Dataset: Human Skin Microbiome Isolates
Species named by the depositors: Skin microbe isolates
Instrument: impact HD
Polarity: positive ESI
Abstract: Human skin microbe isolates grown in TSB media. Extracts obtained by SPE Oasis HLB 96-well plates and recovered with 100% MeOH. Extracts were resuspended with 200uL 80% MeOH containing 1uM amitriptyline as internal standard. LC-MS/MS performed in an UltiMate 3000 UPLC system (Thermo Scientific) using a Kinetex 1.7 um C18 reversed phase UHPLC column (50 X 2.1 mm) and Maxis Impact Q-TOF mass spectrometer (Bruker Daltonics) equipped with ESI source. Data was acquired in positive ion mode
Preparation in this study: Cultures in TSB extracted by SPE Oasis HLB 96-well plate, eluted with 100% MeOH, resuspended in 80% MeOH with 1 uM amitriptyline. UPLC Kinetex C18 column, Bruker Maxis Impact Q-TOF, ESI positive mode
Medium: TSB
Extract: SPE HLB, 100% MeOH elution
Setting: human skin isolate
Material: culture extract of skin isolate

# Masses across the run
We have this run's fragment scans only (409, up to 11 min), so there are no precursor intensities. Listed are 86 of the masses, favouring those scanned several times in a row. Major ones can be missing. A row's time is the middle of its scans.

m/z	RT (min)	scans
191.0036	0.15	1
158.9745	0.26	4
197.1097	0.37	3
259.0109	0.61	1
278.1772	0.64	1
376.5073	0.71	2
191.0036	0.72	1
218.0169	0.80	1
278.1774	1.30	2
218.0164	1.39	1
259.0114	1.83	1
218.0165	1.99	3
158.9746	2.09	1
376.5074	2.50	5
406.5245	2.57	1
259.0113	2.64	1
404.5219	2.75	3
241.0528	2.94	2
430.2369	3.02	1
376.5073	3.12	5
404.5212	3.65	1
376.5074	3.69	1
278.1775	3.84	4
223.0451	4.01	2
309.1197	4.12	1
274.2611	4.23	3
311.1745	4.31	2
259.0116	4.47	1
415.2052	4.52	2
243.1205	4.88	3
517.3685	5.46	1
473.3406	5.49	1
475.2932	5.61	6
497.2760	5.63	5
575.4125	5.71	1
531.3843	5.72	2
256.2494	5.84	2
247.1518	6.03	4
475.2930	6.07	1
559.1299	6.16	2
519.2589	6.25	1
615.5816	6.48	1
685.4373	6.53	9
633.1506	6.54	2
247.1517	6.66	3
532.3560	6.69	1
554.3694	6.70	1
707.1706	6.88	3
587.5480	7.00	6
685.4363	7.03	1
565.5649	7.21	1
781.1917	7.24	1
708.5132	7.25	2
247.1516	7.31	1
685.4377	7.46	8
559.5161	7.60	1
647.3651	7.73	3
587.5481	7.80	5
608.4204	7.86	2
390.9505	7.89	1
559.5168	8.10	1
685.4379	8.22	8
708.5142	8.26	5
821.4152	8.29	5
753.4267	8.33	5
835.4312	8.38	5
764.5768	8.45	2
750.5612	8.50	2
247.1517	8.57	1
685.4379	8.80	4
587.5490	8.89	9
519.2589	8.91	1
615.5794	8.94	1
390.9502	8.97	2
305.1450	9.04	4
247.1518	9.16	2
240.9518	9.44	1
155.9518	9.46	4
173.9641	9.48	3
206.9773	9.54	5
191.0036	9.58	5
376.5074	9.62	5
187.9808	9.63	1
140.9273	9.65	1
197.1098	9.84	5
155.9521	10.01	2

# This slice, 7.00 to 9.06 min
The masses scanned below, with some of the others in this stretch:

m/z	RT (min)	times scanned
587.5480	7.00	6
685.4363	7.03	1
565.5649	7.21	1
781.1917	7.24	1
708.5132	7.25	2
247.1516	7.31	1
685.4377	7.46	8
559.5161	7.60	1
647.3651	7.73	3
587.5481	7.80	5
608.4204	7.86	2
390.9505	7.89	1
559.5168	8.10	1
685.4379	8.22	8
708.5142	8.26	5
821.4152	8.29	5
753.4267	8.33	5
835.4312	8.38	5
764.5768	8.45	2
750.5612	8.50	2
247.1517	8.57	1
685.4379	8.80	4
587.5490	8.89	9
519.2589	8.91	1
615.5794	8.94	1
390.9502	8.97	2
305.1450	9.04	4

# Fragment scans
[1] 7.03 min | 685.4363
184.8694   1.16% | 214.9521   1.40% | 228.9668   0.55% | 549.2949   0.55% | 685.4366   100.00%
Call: Composition C42H63NaO4P+; not identified further. Another ion of the same compound would help confirm this.

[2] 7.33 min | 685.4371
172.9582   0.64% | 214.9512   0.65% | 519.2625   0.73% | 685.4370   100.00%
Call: Composition C42H63NaO4P+; not identified further. Another ion of the same compound would help confirm this.

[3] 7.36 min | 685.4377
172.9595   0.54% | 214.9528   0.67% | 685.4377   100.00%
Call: Ion formula probably C37H67O7P2+. This scan alone may not settle the call.

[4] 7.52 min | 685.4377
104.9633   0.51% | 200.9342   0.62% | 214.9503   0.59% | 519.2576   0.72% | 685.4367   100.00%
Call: Ion formula probably C42H63NaO4P+. Another ion of the same compound would help confirm this.

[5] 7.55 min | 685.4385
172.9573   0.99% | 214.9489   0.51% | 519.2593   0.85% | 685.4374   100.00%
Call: Ion formula probably C42H63NaO4P+. Another ion of the same compound would help confirm this.

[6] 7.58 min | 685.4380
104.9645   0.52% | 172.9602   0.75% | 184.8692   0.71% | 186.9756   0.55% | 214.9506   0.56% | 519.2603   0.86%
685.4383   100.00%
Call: Ion formula probably C42H63NaO4P+. Another ion of the same compound would help confirm this.

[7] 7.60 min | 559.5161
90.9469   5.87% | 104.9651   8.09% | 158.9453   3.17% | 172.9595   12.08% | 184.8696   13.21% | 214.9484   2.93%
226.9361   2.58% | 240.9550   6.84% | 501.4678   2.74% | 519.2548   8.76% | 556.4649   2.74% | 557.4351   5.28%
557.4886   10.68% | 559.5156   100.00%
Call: Likely inorganic or metal-containing ion.

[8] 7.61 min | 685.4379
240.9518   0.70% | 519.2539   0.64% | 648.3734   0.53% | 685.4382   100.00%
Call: Ion formula probably C42H63NaO4P+. Another ion of the same compound would help confirm this.

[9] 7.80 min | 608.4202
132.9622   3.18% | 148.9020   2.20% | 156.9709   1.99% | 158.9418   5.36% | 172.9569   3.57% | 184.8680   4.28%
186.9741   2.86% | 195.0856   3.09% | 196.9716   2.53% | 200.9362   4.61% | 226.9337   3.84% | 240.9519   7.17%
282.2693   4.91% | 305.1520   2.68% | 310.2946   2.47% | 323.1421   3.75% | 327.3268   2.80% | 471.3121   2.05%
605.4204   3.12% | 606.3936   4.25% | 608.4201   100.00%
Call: Ion formula probably C31H64NO6P2+. This scan alone may not settle the call.

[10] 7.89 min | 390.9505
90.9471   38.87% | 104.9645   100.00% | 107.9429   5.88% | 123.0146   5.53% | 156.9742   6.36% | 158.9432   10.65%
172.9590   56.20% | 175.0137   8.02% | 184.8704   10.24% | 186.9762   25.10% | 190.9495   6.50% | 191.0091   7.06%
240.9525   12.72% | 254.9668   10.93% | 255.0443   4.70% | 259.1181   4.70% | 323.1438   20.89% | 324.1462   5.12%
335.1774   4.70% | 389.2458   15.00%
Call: Likely inorganic or metal-containing ion.

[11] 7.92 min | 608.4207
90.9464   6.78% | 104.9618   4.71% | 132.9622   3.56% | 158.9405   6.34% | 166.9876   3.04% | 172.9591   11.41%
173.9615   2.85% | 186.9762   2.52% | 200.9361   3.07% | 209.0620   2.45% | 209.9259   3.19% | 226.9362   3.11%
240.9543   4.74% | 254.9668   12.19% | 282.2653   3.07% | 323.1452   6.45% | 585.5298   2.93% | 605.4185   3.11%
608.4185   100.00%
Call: Ion formula probably C31H64NO6P2+. This scan alone may not settle the call.

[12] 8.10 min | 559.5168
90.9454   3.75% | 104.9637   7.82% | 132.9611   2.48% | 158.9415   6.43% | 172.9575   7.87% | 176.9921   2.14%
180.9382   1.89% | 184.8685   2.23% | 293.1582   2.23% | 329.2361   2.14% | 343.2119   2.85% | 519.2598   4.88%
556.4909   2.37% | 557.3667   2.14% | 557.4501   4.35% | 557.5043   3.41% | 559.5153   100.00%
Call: Likely inorganic or metal-containing ion.

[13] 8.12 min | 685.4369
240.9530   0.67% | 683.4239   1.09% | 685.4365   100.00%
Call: Composition C42H63NaO4P+; not identified further. Another ion of the same compound would help confirm this.

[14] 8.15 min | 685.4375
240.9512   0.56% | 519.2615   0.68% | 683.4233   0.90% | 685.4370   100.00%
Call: Composition C42H63NaO4P+; not identified further. Another ion of the same compound would help confirm this.

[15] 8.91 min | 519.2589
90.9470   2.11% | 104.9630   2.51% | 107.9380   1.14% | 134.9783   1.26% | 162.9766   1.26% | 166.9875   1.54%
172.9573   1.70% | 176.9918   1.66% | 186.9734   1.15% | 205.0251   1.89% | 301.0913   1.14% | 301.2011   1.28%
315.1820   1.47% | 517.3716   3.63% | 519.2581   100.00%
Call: Ion formula probably C27H34F3N4O3+. This scan alone may not settle the call.

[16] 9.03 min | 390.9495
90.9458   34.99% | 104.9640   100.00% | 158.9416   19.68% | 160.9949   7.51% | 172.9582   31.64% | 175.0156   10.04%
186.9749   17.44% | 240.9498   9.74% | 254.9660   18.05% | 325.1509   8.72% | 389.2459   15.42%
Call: Likely inorganic or metal-containing ion.

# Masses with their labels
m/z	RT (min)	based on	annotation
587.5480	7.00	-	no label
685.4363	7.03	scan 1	probably C42H63NaO4P+
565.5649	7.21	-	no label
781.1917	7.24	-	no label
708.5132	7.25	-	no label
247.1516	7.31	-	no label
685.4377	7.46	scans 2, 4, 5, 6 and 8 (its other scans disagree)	probably C42H63NaO4P+
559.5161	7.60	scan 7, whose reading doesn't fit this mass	no label
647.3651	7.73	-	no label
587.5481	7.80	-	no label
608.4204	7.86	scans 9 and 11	tentatively C31H64NO6P2+
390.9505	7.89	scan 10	probably an inorganic or metal-containing ion
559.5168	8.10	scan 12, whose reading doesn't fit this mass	no label
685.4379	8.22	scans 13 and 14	probably C42H63NaO4P+
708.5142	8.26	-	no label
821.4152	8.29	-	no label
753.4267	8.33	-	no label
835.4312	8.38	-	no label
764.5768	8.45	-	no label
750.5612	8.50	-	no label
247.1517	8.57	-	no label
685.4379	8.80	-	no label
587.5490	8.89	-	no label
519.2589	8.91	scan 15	tentatively C27H34F3N4O3+
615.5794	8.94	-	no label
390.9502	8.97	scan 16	probably an inorganic or metal-containing ion
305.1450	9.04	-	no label